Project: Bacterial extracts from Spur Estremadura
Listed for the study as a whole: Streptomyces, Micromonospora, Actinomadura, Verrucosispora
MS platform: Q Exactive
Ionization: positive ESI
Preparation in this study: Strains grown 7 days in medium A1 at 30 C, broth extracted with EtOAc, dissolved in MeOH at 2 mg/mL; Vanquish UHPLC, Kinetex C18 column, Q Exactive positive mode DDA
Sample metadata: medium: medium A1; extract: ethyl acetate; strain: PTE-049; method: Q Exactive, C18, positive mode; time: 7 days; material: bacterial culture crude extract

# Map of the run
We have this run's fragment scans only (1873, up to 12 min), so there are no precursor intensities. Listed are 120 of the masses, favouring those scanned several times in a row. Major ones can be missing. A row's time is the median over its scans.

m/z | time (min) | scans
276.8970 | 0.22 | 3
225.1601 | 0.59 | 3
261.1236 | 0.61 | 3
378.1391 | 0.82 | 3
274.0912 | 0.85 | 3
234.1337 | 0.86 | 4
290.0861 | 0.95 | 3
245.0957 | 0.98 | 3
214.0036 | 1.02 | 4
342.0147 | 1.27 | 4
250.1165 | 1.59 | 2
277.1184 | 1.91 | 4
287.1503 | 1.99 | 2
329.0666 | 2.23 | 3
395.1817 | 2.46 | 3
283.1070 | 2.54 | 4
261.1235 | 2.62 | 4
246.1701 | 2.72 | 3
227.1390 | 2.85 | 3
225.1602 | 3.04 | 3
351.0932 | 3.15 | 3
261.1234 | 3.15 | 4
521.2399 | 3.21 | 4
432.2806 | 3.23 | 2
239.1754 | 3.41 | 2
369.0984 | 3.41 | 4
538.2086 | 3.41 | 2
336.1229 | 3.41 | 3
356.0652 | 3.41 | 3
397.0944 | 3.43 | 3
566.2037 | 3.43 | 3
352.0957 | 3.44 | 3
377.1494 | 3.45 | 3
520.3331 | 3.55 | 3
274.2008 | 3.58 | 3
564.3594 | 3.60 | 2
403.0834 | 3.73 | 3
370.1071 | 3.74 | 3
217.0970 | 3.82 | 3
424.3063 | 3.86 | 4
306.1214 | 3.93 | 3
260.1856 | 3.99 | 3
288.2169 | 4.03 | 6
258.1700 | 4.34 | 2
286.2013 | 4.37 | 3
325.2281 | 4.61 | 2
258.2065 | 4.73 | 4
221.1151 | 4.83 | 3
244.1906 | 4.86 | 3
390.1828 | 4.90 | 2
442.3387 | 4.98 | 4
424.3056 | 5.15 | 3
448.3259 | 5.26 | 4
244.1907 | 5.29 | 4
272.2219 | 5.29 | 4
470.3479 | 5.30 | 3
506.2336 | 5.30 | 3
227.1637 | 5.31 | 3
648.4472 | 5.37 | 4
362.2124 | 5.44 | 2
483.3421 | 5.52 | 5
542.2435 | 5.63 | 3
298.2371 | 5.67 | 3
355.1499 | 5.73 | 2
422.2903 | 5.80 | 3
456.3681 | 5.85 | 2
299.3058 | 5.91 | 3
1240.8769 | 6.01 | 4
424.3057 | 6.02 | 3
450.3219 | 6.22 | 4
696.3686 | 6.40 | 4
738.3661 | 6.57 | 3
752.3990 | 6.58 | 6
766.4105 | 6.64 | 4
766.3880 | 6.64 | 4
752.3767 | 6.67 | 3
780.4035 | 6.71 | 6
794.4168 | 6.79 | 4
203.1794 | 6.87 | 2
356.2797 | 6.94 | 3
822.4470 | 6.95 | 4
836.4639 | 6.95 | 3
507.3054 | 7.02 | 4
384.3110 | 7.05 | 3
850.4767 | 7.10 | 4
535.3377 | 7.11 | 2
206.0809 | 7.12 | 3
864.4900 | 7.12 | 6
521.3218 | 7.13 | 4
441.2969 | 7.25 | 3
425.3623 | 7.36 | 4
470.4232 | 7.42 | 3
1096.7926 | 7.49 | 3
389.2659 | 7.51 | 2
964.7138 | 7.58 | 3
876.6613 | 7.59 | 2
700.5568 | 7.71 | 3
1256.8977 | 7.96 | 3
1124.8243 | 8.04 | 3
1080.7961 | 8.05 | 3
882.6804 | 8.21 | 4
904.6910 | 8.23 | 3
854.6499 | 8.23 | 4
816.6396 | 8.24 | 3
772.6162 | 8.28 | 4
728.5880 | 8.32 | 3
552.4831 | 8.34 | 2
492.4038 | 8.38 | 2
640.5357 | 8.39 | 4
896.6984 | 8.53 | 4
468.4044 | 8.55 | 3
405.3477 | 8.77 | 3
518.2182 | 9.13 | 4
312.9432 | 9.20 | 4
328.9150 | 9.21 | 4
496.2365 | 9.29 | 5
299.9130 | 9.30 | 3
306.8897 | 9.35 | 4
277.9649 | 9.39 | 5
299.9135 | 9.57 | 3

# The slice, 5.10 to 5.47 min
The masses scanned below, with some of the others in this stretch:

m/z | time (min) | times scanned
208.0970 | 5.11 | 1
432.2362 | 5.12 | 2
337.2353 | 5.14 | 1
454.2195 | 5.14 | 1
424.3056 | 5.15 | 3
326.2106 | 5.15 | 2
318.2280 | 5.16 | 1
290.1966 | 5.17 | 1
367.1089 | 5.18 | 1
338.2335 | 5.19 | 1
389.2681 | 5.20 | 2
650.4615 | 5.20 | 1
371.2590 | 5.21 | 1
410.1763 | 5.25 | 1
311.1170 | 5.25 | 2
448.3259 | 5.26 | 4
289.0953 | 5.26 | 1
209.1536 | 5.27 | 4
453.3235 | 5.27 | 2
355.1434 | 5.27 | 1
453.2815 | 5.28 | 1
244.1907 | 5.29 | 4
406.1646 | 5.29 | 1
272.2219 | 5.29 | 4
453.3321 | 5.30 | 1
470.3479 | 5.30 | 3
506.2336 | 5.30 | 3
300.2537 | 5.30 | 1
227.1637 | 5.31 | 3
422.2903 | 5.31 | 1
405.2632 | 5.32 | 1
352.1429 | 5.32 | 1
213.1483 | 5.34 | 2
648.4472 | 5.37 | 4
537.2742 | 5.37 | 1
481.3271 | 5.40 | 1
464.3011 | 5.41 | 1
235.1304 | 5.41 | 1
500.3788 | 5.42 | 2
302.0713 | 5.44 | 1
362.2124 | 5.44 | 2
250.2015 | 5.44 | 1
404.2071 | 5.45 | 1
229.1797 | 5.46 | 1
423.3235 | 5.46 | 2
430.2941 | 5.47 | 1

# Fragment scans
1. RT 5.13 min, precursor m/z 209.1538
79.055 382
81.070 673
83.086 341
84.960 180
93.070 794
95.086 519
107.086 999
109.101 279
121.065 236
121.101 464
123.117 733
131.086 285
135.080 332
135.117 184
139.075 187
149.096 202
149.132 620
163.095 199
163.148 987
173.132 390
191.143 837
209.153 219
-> Ion formula C13H21O2+; adduct and structure open.
Peak formulas, by exact mass: 209.153 = precursor; 191.143 = C13H19O+ (H2O lost); 173.132 = C13H17+ (2 H2O lost); 163.148 = C12H19+ (CH2O2 lost); 149.132 = C11H17+ (C2H4O2 lost); 149.096 = C10H13O+ (C3H8O lost); 139.075 = C8H11O2+ (C5H10 lost); 135.117 = C10H15+ (C3H6O2 lost); 135.080 = C9H11O+ (C4H10O lost); 131.086 = C10H11+; 123.117 = C9H15+ (C4H6O2 lost); 121.101 = C9H13+ (C4H8O2 lost); 121.065 = C8H9O+ (C5H12O lost); 109.101 = C8H13+; 107.086 = C8H11+; 95.086 = C7H11+; 93.070 = C7H9+; 83.086 = C6H11+; 81.070 = C6H9+; 79.055 = C6H7+

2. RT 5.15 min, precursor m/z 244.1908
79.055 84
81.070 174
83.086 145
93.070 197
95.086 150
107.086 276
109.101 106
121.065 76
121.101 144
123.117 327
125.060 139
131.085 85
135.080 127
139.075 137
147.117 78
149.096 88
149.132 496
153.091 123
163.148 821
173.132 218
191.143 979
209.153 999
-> C13H26NO3+; most likely C13H22O3 as [M+NH4]+. No structure assigned.
Peak formulas, by exact mass: 209.153 = C13H21O2+ (H2O + NH3 lost); 191.143 = C13H19O+ (2 H2O + NH3 lost); 173.132 = C13H17+; 163.148 = C12H19+; 149.132 = C11H17+; 149.096 = C10H13O+; 147.117 = C11H15+; 131.085 = C10H11+; 125.060 = C7H9O2+; 123.117 = C9H15+; 121.101 = C9H13+; 121.065 = C8H9O+; 109.101 = C8H13+; 107.086 = C8H11+; 95.086 = C7H11+; 93.070 = C7H9+; 83.086 = C6H11+; 81.070 = C6H9+; 79.055 = C6H7+

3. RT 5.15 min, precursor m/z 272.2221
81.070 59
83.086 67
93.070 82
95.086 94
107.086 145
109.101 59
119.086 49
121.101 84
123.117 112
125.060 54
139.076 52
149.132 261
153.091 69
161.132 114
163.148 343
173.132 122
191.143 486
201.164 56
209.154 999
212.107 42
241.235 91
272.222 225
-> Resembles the [M+NH4]+ spectrum of 2-(6-hydroxy-6-methyloctyl)-2H-furan-5-one (CCC(C)(O)CCCCCC1C=CC(=O)O1, m/z 244.1907); the precursor differs by +C2H4. Ion C15H30NO3+, neutral C15H26O3. The link is tentative.
Peak formulas, by exact mass: 272.222 = precursor; 209.154 = C13H21O2+; 201.164 = C15H21+; 191.143 = C13H19O+; 173.132 = C13H17+; 163.148 = C12H19+; 161.132 = C12H17+; 149.132 = C11H17+; 139.076 = C8H11O2+; 125.060 = C7H9O2+; 123.117 = C9H15+; 121.101 = C9H13+; 119.086 = C9H11+; 109.101 = C8H13+; 107.086 = C8H11+; 95.086 = C7H11+; 93.070 = C7H9+; 83.086 = C6H11+; 81.070 = C6H9+

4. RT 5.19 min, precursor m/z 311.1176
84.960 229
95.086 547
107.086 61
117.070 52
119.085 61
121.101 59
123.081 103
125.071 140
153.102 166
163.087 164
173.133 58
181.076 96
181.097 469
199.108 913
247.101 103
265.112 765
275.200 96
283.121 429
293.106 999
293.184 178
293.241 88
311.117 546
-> Neutral losses: CH2O2 to 265.112, CH2O2 + H2O to 247.101. Small ions: 173.133 C13H17+, 153.102 C8H13N2O+, 125.071 C6H9N2O+, 123.081 C8H11O+, 121.101 C9H13+, 119.085 C9H11+, 117.070 C9H9+, 107.086 C8H11+, 95.086 C7H11+. Ranked ion formulas (unconfirmed): C13H19N4O3S+ 0.38.

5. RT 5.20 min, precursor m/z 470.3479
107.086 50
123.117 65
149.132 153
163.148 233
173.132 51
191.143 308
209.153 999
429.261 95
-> Comes out with scan 2, and together they fit one molecule, C13H22O3, as [M+NH4]+ there and [2M+NH4]+ here. The ion is then C26H48NO6+.
Peak formulas, by exact mass: 209.153 = C13H21O2+; 191.143 = C13H19O+; 173.132 = C13H17+; 163.148 = C12H19+; 149.132 = C11H17+; 123.117 = C9H15+; 107.086 = C8H11+

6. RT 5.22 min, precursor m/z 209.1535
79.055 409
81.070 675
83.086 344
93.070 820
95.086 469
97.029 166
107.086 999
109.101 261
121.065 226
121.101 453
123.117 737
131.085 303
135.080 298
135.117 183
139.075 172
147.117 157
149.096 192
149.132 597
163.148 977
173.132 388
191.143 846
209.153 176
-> Ion formula C13H21O2+; adduct and structure open.
Peak formulas, by exact mass: 209.153 = precursor; 191.143 = C13H19O+ (H2O lost); 173.132 = C13H17+ (2 H2O lost); 163.148 = C12H19+ (CH2O2 lost); 149.132 = C11H17+ (C2H4O2 lost); 149.096 = C10H13O+ (C3H8O lost); 147.117 = C11H15+ (C2H6O2 lost); 139.075 = C8H11O2+ (C5H10 lost); 135.117 = C10H15+ (C3H6O2 lost); 135.080 = C9H11O+ (C4H10O lost); 131.085 = C10H11+; 123.117 = C9H15+ (C4H6O2 lost); 121.101 = C9H13+ (C4H8O2 lost); 121.065 = C8H9O+ (C5H12O lost); 109.101 = C8H13+; 107.086 = C8H11+; 97.029 = C5H5O2+; 95.086 = C7H11+; 93.070 = C7H9+; 83.086 = C6H11+; 81.070 = C6H9+; 79.055 = C6H7+

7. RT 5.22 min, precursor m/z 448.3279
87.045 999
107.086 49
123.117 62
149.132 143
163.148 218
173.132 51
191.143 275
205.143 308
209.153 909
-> Tentative composition C23H46NO7+.
Peak formulas, by exact mass: 209.153 = C13H21O2+; 205.143 = C10H21O4+; 191.143 = C13H19O+; 173.132 = C13H17+; 163.148 = C12H19+; 149.132 = C11H17+; 123.117 = C9H15+; 107.086 = C8H11+; 87.045 = C4H7O2+

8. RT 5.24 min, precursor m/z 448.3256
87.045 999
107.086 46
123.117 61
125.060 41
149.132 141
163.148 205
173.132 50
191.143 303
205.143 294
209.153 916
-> Tentative composition C23H46NO7+.
Peak formulas, by exact mass: 209.153 = C13H21O2+; 205.143 = C10H21O4+; 191.143 = C13H19O+; 173.132 = C13H17+; 163.148 = C12H19+; 149.132 = C11H17+; 125.060 = C7H9O2+; 123.117 = C9H15+; 107.086 = C8H11+; 87.045 = C4H7O2+

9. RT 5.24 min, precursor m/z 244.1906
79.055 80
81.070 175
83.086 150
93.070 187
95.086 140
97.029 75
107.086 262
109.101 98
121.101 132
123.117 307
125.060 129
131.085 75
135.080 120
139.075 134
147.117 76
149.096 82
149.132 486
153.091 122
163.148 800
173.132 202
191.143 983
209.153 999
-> C13H26NO3+; most likely C13H22O3 as [M+NH4]+. No structure assigned.
Peak formulas, by exact mass: 209.153 = C13H21O2+ (H2O + NH3 lost); 191.143 = C13H19O+ (2 H2O + NH3 lost); 173.132 = C13H17+; 163.148 = C12H19+; 149.132 = C11H17+; 149.096 = C10H13O+; 147.117 = C11H15+; 131.085 = C10H11+; 125.060 = C7H9O2+; 123.117 = C9H15+; 121.101 = C9H13+; 109.101 = C8H13+; 107.086 = C8H11+; 97.029 = C5H5O2+; 95.086 = C7H11+; 93.070 = C7H9+; 83.086 = C6H11+; 81.070 = C6H9+; 79.055 = C6H7+

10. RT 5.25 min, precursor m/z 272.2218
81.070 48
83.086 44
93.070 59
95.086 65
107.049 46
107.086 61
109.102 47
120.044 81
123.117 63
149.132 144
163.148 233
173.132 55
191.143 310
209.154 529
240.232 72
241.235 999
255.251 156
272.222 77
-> C15H30NO3+; most likely C15H26O3 as [M+NH4]+. No structure assigned.
Peak formulas, by exact mass: 272.222 = precursor; 209.154 = C13H21O2+; 191.143 = C13H19O+; 173.132 = C13H17+; 163.148 = C12H19+; 149.132 = C11H17+; 123.117 = C9H15+; 109.102 = C8H13+; 107.086 = C8H11+; 107.049 = C7H7O+; 95.086 = C7H11+; 93.070 = C7H9+; 83.086 = C6H11+; 81.070 = C6H9+

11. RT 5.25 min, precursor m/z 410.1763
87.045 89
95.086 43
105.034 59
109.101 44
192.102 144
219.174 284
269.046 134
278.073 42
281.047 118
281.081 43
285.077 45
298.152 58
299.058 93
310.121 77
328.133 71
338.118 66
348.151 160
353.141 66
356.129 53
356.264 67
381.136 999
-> Small ions: 87.045 C4H7O2+. Ranked ion formulas (unconfirmed): C27H24NO3+ 0.22.

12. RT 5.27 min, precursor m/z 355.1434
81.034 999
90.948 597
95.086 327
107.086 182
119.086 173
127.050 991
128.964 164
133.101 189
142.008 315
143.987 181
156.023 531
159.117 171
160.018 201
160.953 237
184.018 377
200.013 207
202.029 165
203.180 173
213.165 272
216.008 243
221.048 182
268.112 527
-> Small ions: 159.117 C12H15+, 133.101 C10H13+, 127.050 C5H7N2O2+, 119.086 C9H11+, 107.086 C8H11+, 95.086 C7H11+, 81.034 C5H5O+.

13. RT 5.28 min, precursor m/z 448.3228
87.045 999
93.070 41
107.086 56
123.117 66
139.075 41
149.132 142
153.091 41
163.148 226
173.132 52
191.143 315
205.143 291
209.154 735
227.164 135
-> Small ions: 173.132 C13H17+, 163.148 C12H19+, 149.132 C11H17+, 123.117 C9H15+, 107.086 C8H11+, 87.045 C4H7O2+. Ranked ion formulas (unconfirmed): C30H42NO2+ 0.10.

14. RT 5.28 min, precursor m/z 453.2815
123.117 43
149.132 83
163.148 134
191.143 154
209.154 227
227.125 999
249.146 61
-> Small ions: 163.148 C12H19+, 149.132 C11H17+. Ranked ion formulas (unconfirmed): C23H42NaO7+ 0.15.

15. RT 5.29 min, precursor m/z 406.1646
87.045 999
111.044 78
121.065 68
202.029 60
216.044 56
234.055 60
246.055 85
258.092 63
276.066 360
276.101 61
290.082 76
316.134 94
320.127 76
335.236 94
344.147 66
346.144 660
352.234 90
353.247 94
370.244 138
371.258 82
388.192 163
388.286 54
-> Tentative composition C24H24NO5+.
Peak formulas, by exact mass: 346.144 = C22H20NO3+ (C2H4O2 lost); 320.127 = C20H18NO3+ (C4H6O2 lost); 316.134 = C21H18NO2+ (C3H6O3 lost); 290.082 = C18H12NO3+; 276.066 = C17H10NO3+; 258.092 = C18H12NO+; 234.055 = C15H8NO2+; 121.065 = C8H9O+; 111.044 = C6H7O2+; 87.045 = C4H7O2+

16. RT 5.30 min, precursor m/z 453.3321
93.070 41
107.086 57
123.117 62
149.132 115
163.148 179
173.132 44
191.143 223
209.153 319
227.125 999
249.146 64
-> Small ions: 163.148 C12H19+, 149.132 C11H17+, 123.117 C9H15+, 107.086 C8H11+.

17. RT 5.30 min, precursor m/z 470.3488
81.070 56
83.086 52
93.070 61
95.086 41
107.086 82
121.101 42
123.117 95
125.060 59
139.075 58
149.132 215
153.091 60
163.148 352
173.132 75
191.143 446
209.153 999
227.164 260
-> Comes out with scan 2, and together they fit one molecule, C13H22O3, as [M+NH4]+ there and [2M+NH4]+ here. That would make the ion C26H48NO6+.
Peak formulas, by exact mass: 227.164 = C13H23O3+; 209.153 = C13H21O2+; 191.143 = C13H19O+; 173.132 = C13H17+; 163.148 = C12H19+; 153.091 = C9H13O2+; 149.132 = C11H17+; 139.075 = C8H11O2+; 125.060 = C7H9O2+; 123.117 = C9H15+; 121.101 = C9H13+; 107.086 = C8H11+; 95.086 = C7H11+; 93.070 = C7H9+; 83.086 = C6H11+; 81.070 = C6H9+

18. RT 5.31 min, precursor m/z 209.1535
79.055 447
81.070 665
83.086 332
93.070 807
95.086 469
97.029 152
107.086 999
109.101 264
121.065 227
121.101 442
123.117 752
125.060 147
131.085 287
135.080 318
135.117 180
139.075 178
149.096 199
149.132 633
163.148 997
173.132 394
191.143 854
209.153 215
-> Ion formula C13H21O2+; adduct and structure open.
Peak formulas, by exact mass: 209.153 = precursor; 191.143 = C13H19O+ (H2O lost); 173.132 = C13H17+ (2 H2O lost); 163.148 = C12H19+ (CH2O2 lost); 149.132 = C11H17+ (C2H4O2 lost); 149.096 = C10H13O+ (C3H8O lost); 139.075 = C8H11O2+ (C5H10 lost); 135.117 = C10H15+ (C3H6O2 lost); 135.080 = C9H11O+ (C4H10O lost); 131.085 = C10H11+; 125.060 = C7H9O2+ (C6H12 lost); 123.117 = C9H15+ (C4H6O2 lost); 121.101 = C9H13+ (C4H8O2 lost); 121.065 = C8H9O+ (C5H12O lost); 109.101 = C8H13+; 107.086 = C8H11+; 97.029 = C5H5O2+; 95.086 = C7H11+; 93.070 = C7H9+; 83.086 = C6H11+; 81.070 = C6H9+; 79.055 = C6H7+

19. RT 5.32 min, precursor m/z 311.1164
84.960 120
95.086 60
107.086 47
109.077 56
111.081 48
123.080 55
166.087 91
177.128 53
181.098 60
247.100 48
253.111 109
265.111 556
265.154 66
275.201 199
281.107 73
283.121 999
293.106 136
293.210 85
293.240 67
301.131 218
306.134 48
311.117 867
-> Neutral losses: H2O to 293.106, CO to 283.121, CH2O2 to 265.111. Small ions: 166.087 C9H12NO2+, 123.080 C8H11O+, 109.077 C6H9N2+, 95.086 C7H11+. Ranked ion formulas (unconfirmed): C13H19N4O3S+ 0.26.

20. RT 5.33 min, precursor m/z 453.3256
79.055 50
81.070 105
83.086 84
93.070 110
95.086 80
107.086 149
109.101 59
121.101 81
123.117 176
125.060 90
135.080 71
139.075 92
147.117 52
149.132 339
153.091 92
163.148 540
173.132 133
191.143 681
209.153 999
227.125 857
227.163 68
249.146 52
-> Small ions: 173.132 C13H17+, 163.148 C12H19+, 149.132 C11H17+, 147.117 C11H15+, 135.080 C9H11O+, 125.060 C7H9O2+, 123.117 C9H15+, 121.101 C9H13+, 109.101 C8H13+, 107.086 C8H11+, 95.086 C7H11+, 93.070 C7H9+, 83.086 C6H11+, 81.070 C6H9+.

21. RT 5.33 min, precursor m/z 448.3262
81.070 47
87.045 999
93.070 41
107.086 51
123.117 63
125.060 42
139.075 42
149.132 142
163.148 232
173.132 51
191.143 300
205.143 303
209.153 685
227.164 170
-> Tentative composition C23H46NO7+.
Peak formulas, by exact mass: 227.164 = C13H23O3+; 209.153 = C13H21O2+; 205.143 = C10H21O4+; 191.143 = C13H19O+; 173.132 = C13H17+; 163.148 = C12H19+; 149.132 = C11H17+; 139.075 = C8H11O2+; 125.060 = C7H9O2+; 123.117 = C9H15+; 107.086 = C8H11+; 93.070 = C7H9+; 87.045 = C4H7O2+; 81.070 = C6H9+

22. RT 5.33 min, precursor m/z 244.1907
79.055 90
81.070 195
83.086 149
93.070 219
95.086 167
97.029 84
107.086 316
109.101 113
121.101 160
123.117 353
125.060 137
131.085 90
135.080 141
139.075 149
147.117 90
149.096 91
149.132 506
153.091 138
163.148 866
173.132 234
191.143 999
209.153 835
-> C13H26NO3+; most likely C13H22O3 as [M+NH4]+. No structure assigned.
Peak formulas, by exact mass: 209.153 = C13H21O2+ (H2O + NH3 lost); 191.143 = C13H19O+ (2 H2O + NH3 lost); 173.132 = C13H17+; 163.148 = C12H19+; 149.132 = C11H17+; 149.096 = C10H13O+; 147.117 = C11H15+; 131.085 = C10H11+; 125.060 = C7H9O2+; 123.117 = C9H15+; 121.101 = C9H13+; 109.101 = C8H13+; 107.086 = C8H11+; 97.029 = C5H5O2+; 95.086 = C7H11+; 93.070 = C7H9+; 83.086 = C6H11+; 81.070 = C6H9+; 79.055 = C6H7+

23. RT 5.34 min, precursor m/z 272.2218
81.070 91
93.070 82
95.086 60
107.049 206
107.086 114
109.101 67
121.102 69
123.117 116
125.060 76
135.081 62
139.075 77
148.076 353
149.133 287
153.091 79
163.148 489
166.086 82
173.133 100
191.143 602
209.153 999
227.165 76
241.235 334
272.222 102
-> C15H30NO3+; most likely C15H26O3 as [M+NH4]+. No structure assigned.
Peak formulas, by exact mass: 272.222 = precursor; 227.165 = C13H23O3+ (C2H7N lost); 209.153 = C13H21O2+; 191.143 = C13H19O+; 173.133 = C13H17+; 163.148 = C12H19+; 149.133 = C11H17+; 139.075 = C8H11O2+; 135.081 = C9H11O+; 125.060 = C7H9O2+; 123.117 = C9H15+; 121.102 = C9H13+; 109.101 = C8H13+; 107.086 = C8H11+; 107.049 = C7H7O+; 95.086 = C7H11+; 93.070 = C7H9+; 81.070 = C6H9+

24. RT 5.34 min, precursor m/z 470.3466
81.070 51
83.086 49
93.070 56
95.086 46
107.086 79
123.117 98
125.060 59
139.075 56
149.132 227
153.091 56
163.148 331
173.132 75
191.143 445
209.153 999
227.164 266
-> Comes out with scan 2, and together they fit one molecule, C13H22O3, as [M+NH4]+ there and [2M+NH4]+ here. That would make the ion C26H48NO6+.
Peak formulas, by exact mass: 227.164 = C13H23O3+; 209.153 = C13H21O2+; 191.143 = C13H19O+; 173.132 = C13H17+; 163.148 = C12H19+; 153.091 = C9H13O2+; 149.132 = C11H17+; 139.075 = C8H11O2+; 125.060 = C7H9O2+; 123.117 = C9H15+; 107.086 = C8H11+; 95.086 = C7H11+; 93.070 = C7H9+; 83.086 = C6H11+; 81.070 = C6H9+

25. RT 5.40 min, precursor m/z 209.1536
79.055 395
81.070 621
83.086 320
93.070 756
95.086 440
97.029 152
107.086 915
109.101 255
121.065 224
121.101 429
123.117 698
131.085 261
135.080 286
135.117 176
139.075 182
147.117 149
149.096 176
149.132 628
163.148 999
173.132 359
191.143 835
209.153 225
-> Ion formula C13H21O2+; adduct and structure open.
Peak formulas, by exact mass: 209.153 = precursor; 191.143 = C13H19O+ (H2O lost); 173.132 = C13H17+ (2 H2O lost); 163.148 = C12H19+ (CH2O2 lost); 149.132 = C11H17+ (C2H4O2 lost); 149.096 = C10H13O+ (C3H8O lost); 147.117 = C11H15+ (C2H6O2 lost); 139.075 = C8H11O2+ (C5H10 lost); 135.117 = C10H15+ (C3H6O2 lost); 135.080 = C9H11O+ (C4H10O lost); 131.085 = C10H11+; 123.117 = C9H15+ (C4H6O2 lost); 121.101 = C9H13+ (C4H8O2 lost); 121.065 = C8H9O+ (C5H12O lost); 109.101 = C8H13+; 107.086 = C8H11+; 97.029 = C5H5O2+; 95.086 = C7H11+; 93.070 = C7H9+; 83.086 = C6H11+; 81.070 = C6H9+; 79.055 = C6H7+

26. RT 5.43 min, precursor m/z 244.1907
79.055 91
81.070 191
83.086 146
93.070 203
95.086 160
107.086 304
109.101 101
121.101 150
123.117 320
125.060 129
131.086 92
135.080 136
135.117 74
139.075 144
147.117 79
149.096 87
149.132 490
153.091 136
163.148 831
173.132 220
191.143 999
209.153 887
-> C13H26NO3+; most likely C13H22O3 as [M+NH4]+. No structure assigned.
Peak formulas, by exact mass: 209.153 = C13H21O2+ (H2O + NH3 lost); 191.143 = C13H19O+ (2 H2O + NH3 lost); 173.132 = C13H17+; 163.148 = C12H19+; 149.132 = C11H17+; 149.096 = C10H13O+; 147.117 = C11H15+; 135.117 = C10H15+; 131.086 = C10H11+; 125.060 = C7H9O2+; 123.117 = C9H15+; 121.101 = C9H13+; 109.101 = C8H13+; 107.086 = C8H11+; 95.086 = C7H11+; 93.070 = C7H9+; 83.086 = C6H11+; 81.070 = C6H9+; 79.055 = C6H7+

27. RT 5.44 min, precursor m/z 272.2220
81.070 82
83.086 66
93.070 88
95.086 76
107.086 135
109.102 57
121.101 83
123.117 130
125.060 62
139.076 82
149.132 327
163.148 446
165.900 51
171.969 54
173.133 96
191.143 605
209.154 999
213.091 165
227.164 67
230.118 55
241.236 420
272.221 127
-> C15H30NO3+; most likely C15H26O3 as [M+NH4]+. No structure assigned.
Peak formulas, by exact mass: 272.221 = precursor; 227.164 = C13H23O3+ (C2H7N lost); 209.154 = C13H21O2+; 191.143 = C13H19O+; 173.133 = C13H17+; 163.148 = C12H19+; 149.132 = C11H17+; 139.076 = C8H11O2+; 125.060 = C7H9O2+; 123.117 = C9H15+; 121.101 = C9H13+; 109.102 = C8H13+; 107.086 = C8H11+; 95.086 = C7H11+; 93.070 = C7H9+; 83.086 = C6H11+; 81.070 = C6H9+

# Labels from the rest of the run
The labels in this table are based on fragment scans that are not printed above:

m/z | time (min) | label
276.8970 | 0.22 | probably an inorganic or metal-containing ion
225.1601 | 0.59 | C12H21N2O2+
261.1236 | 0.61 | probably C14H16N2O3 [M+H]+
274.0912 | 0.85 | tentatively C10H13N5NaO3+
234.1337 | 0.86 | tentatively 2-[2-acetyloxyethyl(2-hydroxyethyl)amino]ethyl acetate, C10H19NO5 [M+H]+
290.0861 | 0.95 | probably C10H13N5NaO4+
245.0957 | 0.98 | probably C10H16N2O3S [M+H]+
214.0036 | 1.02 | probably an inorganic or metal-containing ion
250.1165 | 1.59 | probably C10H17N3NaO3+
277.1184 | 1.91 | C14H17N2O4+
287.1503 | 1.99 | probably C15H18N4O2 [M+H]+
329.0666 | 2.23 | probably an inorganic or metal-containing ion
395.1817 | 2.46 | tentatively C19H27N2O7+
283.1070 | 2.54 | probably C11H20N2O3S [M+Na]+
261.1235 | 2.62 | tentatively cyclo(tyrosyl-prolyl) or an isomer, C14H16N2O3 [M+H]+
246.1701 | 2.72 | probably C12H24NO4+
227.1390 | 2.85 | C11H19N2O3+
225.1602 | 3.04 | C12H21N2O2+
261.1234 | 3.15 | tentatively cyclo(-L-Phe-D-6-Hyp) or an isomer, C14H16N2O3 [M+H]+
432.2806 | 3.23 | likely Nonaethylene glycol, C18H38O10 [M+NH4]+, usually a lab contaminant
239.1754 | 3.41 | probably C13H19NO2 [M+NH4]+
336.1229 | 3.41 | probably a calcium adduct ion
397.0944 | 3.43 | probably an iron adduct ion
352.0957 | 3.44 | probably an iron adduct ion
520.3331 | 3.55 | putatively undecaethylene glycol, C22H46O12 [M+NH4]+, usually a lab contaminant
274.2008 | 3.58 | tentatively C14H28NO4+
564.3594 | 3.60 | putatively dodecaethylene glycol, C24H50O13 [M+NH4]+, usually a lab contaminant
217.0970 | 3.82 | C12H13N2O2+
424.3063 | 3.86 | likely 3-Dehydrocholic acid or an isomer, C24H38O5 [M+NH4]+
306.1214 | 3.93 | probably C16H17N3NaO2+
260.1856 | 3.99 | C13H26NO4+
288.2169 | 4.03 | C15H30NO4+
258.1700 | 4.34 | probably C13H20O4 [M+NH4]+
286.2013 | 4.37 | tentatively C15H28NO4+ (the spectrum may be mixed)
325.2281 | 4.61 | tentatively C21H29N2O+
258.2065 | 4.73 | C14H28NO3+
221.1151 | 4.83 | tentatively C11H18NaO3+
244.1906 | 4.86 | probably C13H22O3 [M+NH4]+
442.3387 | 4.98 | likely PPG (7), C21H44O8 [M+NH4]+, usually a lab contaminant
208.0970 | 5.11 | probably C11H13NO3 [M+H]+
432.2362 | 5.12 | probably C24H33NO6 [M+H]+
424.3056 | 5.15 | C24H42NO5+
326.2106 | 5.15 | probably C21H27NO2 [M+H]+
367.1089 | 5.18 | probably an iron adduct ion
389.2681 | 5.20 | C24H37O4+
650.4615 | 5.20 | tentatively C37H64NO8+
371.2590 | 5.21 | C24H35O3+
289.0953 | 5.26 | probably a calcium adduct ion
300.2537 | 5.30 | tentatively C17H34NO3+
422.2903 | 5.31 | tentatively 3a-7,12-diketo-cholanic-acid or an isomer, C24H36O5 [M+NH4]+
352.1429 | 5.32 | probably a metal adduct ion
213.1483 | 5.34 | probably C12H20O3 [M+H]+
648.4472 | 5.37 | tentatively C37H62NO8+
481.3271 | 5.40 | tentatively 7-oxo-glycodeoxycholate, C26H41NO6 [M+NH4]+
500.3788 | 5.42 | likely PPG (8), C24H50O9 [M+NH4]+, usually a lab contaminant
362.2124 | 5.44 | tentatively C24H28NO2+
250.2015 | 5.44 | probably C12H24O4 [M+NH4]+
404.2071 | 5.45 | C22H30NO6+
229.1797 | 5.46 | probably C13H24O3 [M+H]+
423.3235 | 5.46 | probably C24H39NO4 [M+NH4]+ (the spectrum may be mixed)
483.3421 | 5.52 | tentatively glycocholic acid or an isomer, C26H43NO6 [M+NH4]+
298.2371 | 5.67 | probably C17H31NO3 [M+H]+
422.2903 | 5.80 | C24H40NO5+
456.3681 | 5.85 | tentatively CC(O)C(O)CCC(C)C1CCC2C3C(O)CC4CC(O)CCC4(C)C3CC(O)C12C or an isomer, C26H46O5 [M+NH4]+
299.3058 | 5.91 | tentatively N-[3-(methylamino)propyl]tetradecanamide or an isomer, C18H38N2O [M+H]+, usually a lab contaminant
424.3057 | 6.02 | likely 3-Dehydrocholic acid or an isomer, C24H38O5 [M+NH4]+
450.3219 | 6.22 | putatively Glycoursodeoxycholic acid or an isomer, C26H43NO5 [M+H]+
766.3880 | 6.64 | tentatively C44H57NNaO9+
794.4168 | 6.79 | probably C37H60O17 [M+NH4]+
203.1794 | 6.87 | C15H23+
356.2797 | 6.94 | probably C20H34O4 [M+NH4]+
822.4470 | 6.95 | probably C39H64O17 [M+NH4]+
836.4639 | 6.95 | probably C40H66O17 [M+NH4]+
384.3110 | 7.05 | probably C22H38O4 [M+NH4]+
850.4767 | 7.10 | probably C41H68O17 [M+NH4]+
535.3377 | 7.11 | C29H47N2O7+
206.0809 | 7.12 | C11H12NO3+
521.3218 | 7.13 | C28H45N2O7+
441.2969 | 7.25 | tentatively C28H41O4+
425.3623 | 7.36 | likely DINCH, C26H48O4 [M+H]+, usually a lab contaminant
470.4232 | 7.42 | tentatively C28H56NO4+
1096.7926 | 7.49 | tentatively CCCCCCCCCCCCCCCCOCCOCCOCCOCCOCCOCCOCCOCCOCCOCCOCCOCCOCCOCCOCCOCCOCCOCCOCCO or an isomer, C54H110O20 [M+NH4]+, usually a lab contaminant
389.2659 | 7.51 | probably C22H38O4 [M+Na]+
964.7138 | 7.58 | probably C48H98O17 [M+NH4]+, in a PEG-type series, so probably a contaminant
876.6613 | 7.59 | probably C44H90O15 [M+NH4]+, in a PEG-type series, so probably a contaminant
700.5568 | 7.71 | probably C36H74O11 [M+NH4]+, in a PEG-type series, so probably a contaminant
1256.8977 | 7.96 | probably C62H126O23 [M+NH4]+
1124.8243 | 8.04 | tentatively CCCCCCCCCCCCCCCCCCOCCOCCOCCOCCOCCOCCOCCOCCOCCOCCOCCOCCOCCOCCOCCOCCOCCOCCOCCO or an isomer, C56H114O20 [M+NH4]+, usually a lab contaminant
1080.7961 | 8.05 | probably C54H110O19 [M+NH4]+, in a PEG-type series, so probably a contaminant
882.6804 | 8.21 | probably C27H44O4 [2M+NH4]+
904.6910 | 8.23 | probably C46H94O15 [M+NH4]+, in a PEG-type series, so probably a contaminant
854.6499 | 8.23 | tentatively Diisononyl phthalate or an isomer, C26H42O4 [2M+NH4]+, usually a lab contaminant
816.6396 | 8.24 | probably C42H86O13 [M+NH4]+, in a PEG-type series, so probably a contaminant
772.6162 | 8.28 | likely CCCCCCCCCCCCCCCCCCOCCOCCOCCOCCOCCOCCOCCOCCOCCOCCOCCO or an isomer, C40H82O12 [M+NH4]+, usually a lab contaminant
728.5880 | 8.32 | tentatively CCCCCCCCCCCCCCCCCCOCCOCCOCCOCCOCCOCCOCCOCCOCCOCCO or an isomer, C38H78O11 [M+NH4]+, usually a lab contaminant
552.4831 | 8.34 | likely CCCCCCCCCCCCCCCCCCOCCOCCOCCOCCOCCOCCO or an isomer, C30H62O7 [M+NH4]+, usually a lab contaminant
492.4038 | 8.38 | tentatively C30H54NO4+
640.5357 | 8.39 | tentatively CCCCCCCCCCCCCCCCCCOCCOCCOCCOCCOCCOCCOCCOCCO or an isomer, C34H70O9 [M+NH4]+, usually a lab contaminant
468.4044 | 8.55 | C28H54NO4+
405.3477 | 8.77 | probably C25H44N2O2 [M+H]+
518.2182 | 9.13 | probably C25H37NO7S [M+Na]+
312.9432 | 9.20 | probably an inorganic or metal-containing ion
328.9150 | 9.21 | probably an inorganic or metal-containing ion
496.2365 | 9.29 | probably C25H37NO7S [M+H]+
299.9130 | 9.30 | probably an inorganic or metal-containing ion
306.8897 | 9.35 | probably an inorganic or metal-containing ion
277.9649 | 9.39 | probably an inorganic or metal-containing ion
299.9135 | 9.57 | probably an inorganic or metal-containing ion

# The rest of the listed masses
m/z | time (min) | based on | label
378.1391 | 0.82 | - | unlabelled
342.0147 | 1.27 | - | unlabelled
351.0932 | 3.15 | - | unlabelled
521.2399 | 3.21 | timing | probably [2M+H]+ of the molecule that gives 261.1234 (tentatively cyclo(-L-Phe-D-6-Hyp) or an isomer)
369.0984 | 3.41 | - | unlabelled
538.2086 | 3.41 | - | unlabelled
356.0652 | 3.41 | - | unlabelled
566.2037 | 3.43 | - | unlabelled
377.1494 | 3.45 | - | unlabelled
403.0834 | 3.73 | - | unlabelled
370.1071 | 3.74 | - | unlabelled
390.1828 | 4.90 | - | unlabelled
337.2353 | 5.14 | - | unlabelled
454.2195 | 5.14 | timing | probably [M+Na]+ of the molecule that gives 432.2362 (C24H33NO6)
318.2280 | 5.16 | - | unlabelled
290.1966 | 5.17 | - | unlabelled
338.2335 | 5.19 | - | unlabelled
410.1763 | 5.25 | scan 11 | unlabelled
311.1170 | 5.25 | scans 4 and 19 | unlabelled
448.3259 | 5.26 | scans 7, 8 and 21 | tentatively C23H46NO7+
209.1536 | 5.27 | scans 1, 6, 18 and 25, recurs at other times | C13H21O2+ (perhaps background, or a peak's tail)
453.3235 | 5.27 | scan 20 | unlabelled
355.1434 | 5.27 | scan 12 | unlabelled
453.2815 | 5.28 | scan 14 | unlabelled
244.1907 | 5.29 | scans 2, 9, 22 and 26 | probably C13H22O3 [M+NH4]+
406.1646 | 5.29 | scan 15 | tentatively C24H24NO5+
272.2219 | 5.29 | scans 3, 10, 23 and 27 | probably C15H26O3 [M+NH4]+
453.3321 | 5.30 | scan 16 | unlabelled
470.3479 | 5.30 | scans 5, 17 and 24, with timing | probably [2M+NH4]+ of the molecule that gives 244.1907 (C13H22O3)
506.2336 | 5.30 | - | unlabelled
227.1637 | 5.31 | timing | probably [M+H]+ of the molecule that gives 244.1907 (C13H22O3)
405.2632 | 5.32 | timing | probably [M+H]+ of the molecule that gives 422.2903 (tentatively 3a-7,12-diketo-cholanic-acid or an isomer)
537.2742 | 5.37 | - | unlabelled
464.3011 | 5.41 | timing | probably [M+H]+ of the molecule that gives 481.3271 (tentatively 7-oxo-glycodeoxycholate)
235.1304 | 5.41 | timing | probably [M+Na]+ of the molecule that gives 213.1483 (C12H20O3)
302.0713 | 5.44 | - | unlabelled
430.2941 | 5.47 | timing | probably [M+H-2H2O]+ of the molecule that gives 483.3421 (tentatively glycocholic acid or an isomer)
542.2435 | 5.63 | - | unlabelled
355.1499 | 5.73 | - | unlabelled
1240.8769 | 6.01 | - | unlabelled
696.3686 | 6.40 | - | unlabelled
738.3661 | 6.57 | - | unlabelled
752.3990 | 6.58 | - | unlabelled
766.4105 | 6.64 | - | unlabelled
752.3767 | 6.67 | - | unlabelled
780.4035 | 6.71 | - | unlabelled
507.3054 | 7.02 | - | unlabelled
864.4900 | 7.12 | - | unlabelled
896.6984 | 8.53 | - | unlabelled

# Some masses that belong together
- At 3.15 min, 2 masses probably come from one molecule, tentatively cyclo(-L-Phe-D-6-Hyp) or an isomer (C14H16N2O3): 261.1234 [M+H]+ and 521.2399 [2M+H]+.
- At 5.12 min, 2 masses probably come from one molecule, C24H33NO6: 432.2362 [M+H]+ and 454.2195 [M+Na]+.
- At 5.29 min, 3 masses probably come from one molecule, C13H22O3: 244.1907 [M+NH4]+, 227.1637 [M+H]+ and 470.3479 [2M+NH4]+.
- At 5.31 min, 2 masses probably come from one molecule, tentatively 3a-7,12-diketo-cholanic-acid or an isomer (C24H36O5): 422.2903 [M+NH4]+ and 405.2632 [M+H]+.
- At 5.34 min, 2 masses probably come from one molecule, C12H20O3: 213.1483 [M+H]+ and 235.1304 [M+Na]+.
- At 5.40 min, 2 masses probably come from one molecule, tentatively 7-oxo-glycodeoxycholate (C26H41NO6): 481.3271 [M+NH4]+ and 464.3011 [M+H]+.
- At 5.52 min, 2 masses probably come from one molecule, tentatively glycocholic acid or an isomer (C26H43NO6): 483.3421 [M+NH4]+ and 430.2941 [M+H-2H2O]+.